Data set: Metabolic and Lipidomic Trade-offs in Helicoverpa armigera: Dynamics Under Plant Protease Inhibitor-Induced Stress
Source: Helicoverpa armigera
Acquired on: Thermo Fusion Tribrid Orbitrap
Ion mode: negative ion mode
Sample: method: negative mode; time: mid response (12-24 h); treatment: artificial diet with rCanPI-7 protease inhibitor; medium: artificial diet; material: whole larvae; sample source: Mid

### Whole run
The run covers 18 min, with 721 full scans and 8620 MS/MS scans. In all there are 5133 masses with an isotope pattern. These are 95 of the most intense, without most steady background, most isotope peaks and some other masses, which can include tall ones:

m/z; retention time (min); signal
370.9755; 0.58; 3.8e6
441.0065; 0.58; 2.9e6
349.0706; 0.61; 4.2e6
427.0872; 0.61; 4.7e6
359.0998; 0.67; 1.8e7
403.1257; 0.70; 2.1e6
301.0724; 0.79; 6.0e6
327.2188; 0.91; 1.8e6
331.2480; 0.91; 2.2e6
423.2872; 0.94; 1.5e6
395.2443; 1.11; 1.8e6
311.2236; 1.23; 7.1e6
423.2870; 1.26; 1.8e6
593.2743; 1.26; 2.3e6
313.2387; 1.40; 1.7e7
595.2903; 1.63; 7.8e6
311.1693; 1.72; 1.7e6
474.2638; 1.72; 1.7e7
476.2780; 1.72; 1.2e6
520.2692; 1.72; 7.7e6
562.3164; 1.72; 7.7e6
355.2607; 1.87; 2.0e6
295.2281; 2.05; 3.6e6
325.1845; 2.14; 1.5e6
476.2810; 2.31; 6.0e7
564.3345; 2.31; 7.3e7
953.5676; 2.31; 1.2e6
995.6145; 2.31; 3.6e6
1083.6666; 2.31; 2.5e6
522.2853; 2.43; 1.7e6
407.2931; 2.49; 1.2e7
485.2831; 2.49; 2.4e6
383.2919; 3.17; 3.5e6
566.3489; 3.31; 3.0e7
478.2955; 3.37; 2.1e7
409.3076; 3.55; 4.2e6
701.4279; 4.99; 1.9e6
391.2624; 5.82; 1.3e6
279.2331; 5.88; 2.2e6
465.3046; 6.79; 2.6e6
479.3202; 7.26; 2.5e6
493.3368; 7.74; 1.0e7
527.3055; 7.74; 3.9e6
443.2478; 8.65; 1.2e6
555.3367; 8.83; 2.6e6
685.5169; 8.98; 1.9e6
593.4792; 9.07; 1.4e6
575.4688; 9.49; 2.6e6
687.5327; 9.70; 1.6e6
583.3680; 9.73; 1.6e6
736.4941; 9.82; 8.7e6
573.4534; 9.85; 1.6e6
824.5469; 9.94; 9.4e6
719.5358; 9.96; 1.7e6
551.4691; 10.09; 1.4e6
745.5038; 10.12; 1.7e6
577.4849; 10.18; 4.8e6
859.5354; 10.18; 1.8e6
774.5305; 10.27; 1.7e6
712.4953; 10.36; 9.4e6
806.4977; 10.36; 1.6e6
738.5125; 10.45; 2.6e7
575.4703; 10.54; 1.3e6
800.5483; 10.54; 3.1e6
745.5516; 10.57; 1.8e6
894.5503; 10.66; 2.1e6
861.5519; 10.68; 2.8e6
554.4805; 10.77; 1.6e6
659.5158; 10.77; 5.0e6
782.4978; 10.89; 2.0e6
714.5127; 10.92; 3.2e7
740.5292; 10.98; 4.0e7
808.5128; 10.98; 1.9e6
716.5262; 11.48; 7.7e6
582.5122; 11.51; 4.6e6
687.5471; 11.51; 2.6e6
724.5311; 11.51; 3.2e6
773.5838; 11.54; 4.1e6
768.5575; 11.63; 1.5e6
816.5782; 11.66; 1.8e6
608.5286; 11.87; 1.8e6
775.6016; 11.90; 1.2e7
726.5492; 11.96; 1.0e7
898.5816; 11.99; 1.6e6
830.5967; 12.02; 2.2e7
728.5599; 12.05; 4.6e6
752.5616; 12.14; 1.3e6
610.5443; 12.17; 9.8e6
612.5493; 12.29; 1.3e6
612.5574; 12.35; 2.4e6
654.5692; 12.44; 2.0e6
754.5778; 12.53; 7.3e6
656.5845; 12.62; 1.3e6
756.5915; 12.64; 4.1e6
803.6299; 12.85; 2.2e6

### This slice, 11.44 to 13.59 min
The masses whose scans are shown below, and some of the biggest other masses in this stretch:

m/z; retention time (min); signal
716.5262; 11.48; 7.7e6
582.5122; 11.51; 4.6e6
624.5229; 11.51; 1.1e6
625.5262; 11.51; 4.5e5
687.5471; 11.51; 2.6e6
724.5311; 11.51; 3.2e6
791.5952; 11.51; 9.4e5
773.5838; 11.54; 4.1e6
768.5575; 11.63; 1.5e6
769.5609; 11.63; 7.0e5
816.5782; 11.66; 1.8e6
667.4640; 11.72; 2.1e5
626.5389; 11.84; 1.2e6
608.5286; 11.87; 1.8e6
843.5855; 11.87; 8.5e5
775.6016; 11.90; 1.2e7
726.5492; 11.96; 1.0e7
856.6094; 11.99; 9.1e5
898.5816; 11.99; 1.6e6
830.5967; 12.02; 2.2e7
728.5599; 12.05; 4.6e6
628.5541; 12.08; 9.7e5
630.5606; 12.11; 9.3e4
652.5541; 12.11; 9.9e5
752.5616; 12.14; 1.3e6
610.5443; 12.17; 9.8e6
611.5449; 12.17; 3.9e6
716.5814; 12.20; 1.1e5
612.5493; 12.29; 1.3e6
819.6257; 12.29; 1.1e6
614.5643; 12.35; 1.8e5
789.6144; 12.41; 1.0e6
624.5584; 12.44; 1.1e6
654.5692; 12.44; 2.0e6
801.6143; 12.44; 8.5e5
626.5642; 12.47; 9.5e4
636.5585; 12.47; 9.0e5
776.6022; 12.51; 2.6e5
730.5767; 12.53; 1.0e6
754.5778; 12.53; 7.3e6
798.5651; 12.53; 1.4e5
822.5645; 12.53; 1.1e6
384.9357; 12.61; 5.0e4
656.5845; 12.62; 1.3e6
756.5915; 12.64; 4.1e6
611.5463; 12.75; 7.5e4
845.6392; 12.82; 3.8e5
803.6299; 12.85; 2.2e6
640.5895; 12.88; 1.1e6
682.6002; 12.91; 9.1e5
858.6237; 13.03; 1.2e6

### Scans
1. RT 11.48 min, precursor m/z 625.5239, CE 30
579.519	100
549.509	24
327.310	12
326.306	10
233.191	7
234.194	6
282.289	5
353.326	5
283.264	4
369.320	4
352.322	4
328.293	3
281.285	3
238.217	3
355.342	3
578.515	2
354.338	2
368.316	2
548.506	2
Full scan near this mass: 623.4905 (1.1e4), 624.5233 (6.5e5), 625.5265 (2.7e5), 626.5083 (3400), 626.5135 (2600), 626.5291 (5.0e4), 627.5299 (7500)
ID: Composition C37H70NO6-; not identified further. The selected precursor is its M+1 isotope peak.

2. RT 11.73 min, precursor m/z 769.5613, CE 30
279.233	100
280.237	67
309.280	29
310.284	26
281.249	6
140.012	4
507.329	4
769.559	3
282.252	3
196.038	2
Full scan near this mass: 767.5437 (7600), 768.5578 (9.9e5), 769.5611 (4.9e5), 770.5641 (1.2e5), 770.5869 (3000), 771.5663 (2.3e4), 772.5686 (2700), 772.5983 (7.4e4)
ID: Likely the lipid PE 38:3 (C43H80NO8P, [M-H]-). The selected precursor is its M+1 isotope peak.

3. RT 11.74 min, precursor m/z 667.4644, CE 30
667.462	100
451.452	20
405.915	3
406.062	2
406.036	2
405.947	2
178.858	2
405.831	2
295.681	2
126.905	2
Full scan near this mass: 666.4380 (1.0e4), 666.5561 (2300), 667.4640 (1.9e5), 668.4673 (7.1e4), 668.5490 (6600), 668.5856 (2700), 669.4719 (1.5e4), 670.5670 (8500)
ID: Tentative formulas, best first: C34H67O12-, score 0.17.

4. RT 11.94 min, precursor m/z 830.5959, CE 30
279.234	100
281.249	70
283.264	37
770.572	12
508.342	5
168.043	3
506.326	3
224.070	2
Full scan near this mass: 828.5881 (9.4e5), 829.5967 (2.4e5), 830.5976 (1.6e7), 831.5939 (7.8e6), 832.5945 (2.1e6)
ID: Level 3: PC 36:2 | C44H84NO8P | [M+HCOO]-.
Assigned peaks: 770.572 C43H81NO8P- (loss of C2H4O2); 508.342 C25H51NO7P-; 283.264 C18H35O2-; 281.249 C18H33O2-; 279.234 C18H31O2-

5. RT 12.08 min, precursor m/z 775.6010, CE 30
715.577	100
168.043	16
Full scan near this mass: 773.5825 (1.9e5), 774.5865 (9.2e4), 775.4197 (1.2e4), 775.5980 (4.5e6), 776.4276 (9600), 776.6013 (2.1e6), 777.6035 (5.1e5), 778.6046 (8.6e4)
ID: [M+HCOO]- of SM 36:1;O2, C41H83N2O6P.
Assigned peaks: 715.577 C40H80N2O6P- (loss of C2H4O2); 168.043 C4H11NO4P-

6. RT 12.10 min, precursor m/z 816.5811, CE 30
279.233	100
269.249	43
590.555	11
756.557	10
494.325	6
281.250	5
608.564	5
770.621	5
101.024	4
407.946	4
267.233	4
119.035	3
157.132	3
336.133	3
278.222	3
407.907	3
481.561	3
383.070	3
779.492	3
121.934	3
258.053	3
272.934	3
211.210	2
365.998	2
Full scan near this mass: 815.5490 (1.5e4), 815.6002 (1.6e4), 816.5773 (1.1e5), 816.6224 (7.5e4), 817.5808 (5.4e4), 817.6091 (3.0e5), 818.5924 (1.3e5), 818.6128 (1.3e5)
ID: The fragments point to phosphatidylcholine: PC 17:0_18:2, C43H82NO8P, [M+HCOO]-.
Assigned peaks: 756.557 C42H79NO8P- (loss of C2H4O2); 608.564 C38H74NO4-; 494.325 C24H49NO7P-; 279.233 C18H31O2-; 269.249 C17H33O2-

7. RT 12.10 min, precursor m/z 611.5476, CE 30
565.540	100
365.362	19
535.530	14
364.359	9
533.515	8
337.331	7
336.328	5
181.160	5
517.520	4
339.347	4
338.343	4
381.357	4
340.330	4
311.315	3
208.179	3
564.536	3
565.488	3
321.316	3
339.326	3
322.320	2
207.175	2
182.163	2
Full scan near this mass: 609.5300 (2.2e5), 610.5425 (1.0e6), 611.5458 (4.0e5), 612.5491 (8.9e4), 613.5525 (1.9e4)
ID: Ion formula probably C37H72NO5-. The selected precursor is its M+1 isotope peak.

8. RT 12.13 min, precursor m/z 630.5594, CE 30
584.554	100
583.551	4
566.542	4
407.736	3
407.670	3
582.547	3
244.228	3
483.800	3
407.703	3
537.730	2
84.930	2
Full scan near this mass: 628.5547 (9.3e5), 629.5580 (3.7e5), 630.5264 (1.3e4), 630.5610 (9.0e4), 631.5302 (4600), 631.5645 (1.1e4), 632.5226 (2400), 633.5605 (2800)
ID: Likely inorganic or metal-containing ion.

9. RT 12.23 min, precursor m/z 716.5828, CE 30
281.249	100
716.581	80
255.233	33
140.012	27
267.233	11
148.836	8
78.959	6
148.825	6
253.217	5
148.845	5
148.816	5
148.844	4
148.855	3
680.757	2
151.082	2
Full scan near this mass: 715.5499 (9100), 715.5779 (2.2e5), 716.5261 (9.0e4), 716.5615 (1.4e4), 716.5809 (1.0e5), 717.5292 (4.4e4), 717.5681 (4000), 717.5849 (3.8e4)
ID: A weak lead: PE-Cer 38:1;O2, C40H81N2O6P, [M-H]-. The selected precursor is its M+1 isotope peak. The spectrum may be mixed.

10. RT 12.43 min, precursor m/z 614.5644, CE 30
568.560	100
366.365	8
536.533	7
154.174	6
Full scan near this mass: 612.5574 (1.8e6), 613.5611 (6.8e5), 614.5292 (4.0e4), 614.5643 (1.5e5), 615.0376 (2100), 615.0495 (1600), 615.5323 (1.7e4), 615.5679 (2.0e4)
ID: Likely inorganic or metal-containing ion.

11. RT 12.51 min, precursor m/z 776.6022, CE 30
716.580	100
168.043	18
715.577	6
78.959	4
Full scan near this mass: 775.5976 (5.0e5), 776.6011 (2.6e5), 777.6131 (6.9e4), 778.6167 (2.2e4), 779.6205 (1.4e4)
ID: Composition C42H84N2O8P-; not identified further. The selected precursor is its M+1 isotope peak.

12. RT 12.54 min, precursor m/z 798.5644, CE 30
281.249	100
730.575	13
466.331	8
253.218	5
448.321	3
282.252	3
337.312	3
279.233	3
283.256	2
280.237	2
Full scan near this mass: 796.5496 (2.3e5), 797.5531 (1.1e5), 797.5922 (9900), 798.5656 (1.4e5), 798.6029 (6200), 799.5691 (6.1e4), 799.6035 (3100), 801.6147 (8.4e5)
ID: Ion formula probably C42H82NNaO9P-. Likely class: Glycerophospholipids. This ion alone may not settle the call.
Assigned peaks: 466.331 C23H49NO6P-; 281.249 C18H33O2-; 253.218 C16H29O2-

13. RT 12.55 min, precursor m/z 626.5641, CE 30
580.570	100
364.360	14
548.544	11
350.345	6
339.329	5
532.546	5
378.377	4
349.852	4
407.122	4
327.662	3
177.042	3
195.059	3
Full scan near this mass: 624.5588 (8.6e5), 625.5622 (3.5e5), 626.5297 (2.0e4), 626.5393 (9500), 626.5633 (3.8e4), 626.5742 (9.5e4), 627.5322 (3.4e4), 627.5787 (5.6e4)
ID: A weak lead: Cer 37:1;O2, C37H73NO3, [M+HCOO]-. The selected precursor is its M+2 isotope peak. The spectrum may be mixed.

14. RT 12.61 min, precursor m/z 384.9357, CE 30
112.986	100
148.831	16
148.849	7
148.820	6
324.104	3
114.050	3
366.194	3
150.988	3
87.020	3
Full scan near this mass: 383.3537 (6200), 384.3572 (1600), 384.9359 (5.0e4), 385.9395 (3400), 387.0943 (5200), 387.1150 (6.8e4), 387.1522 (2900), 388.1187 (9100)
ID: Likely inorganic or metal-containing ion.

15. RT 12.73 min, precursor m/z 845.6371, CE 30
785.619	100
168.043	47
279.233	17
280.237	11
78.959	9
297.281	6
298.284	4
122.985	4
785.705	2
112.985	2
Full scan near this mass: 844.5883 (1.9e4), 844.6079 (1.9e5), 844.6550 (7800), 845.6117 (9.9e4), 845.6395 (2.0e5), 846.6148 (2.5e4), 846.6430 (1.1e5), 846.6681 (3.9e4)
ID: A weak lead: SM 40:2;O3, C45H89N2O7P, [M+HCOO]-.
Assigned peaks: 785.619 C44H86N2O7P- (loss of C2H4O2); 297.281 C19H37O2-; 279.233 C18H31O2-; 168.043 C4H11NO4P-; 78.959 O3P-

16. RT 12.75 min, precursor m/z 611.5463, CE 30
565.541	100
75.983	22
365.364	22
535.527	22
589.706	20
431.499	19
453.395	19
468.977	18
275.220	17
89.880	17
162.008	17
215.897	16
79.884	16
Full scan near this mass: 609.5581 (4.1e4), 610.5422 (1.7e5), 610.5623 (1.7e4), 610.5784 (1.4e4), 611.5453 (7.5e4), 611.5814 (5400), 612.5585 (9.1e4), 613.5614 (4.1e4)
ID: Composition C37H72NO5-; not identified further. The selected precursor is its M+1 isotope peak.

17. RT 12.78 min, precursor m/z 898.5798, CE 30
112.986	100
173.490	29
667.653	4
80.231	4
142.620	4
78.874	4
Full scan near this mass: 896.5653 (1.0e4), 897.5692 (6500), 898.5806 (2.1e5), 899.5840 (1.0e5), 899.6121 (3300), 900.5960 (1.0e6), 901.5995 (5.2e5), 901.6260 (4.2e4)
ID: This mass peaks at the same time as that of scan 4, and the two masses fit one molecule, C44H84NO8P, as [M+HCOO]- there and [M+HCOO+HCOONa]- here. So this ion is probably C46H86NNaO12P-.
Assigned peaks: 112.986 C2H2NaO4-

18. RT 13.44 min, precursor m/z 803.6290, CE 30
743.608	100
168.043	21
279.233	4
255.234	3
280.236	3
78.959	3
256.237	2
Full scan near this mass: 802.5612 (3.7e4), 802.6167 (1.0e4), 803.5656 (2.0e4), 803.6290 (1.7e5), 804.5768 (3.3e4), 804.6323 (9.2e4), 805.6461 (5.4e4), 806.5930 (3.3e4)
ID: SM 38:1;O2, C43H87N2O6P, [M+HCOO]-; sphingomyelin by its class-specific fragments.
Assigned peaks: 743.608 C42H84N2O6P- (loss of C2H4O2); 168.043 C4H11NO4P-

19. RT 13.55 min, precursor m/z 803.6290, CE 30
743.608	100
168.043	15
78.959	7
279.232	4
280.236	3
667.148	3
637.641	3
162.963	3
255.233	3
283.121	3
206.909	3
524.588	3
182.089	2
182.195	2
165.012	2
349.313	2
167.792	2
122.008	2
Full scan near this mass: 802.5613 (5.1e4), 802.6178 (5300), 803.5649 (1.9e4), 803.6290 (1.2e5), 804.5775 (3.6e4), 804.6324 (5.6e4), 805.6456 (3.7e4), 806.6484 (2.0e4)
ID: [M+HCOO]- of SM 38:1;O2, C43H87N2O6P (rule-based lipid annotation).
Assigned peaks: 743.608 C42H84N2O6P- (loss of C2H4O2); 168.043 C4H11NO4P-; 78.959 O3P-

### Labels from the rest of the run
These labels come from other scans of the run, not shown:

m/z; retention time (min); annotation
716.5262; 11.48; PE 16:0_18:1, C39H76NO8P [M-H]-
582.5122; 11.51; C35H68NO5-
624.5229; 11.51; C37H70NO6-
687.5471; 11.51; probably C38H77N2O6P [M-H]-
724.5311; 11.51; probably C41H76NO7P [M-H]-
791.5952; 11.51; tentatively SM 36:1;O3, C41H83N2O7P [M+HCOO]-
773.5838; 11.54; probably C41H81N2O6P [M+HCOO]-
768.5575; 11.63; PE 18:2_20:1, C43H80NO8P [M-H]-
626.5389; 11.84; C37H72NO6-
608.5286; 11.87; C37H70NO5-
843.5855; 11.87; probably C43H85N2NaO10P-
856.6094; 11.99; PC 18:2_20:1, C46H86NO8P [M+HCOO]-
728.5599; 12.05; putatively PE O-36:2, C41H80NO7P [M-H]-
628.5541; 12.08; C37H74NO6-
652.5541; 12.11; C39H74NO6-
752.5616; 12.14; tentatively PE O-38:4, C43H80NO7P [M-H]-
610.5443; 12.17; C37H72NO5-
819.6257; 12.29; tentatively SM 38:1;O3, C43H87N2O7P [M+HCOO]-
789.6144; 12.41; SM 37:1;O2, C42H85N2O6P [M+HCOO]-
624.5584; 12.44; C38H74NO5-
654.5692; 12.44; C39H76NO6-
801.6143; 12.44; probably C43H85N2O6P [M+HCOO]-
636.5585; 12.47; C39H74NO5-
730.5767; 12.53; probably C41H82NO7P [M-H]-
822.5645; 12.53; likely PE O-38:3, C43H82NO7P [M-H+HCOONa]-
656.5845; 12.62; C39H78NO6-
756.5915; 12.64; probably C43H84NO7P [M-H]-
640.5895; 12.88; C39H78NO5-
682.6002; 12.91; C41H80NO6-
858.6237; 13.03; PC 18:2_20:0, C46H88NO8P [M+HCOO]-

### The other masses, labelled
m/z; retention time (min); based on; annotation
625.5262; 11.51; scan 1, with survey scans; probably an isotope peak of 624.5229
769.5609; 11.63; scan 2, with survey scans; probably an isotope peak of 768.5575
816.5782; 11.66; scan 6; PC 17:0_18:2, C43H82NO8P [M+HCOO]-
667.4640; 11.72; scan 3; unassigned
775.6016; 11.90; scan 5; SM 36:1;O2, C41H83N2O6P [M+HCOO]-
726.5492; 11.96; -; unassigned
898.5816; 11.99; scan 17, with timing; probably [M+HCOO+HCOONa]- of the molecule that gives 830.5967 (PC 36:2)
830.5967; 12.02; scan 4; PC 36:2, C44H84NO8P [M+HCOO]-
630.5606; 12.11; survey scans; probably an isotope peak of 628.5541
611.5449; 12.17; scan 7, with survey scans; probably an isotope peak of 610.5443
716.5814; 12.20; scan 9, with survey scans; probably an isotope peak of 715.5783
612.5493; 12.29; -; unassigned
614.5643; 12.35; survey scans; probably an isotope peak of 612.5493
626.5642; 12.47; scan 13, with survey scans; probably an isotope peak of 624.5584
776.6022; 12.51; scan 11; perhaps an isotope peak of C42H84N2O8P-
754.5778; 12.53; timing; probably [M-H]- of the molecule that gives 822.5645 (likely PE O-38:3)
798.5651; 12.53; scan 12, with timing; probably [M-H+HCOONa]- of the molecule that gives 730.5767 (C41H82NO7P)
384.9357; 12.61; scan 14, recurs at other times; probably an inorganic or metal-containing ion (perhaps background, or a peak's tail)
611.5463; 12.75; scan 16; perhaps an isotope peak of C37H72NO5-
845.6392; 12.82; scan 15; tentatively SM 40:2;O3, C45H89N2O7P [M+HCOO]-
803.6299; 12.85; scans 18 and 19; SM 38:1;O2, C43H87N2O6P [M+HCOO]-

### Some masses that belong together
- At 12.02 min, 2 masses probably come from one molecule, PC 36:2 (C44H84NO8P): 830.5967 [M+HCOO]- and 898.5816 [M+HCOO+HCOONa]-.
- At 12.53 min, 2 masses probably come from one molecule, likely PE O-38:3 (C43H82NO7P): 822.5645 [M-H+HCOONa]- and 754.5778 [M-H]-.
- At 12.53 min, 2 masses probably come from one molecule, C41H82NO7P: 730.5767 [M-H]- and 798.5651 [M-H+HCOONa]-.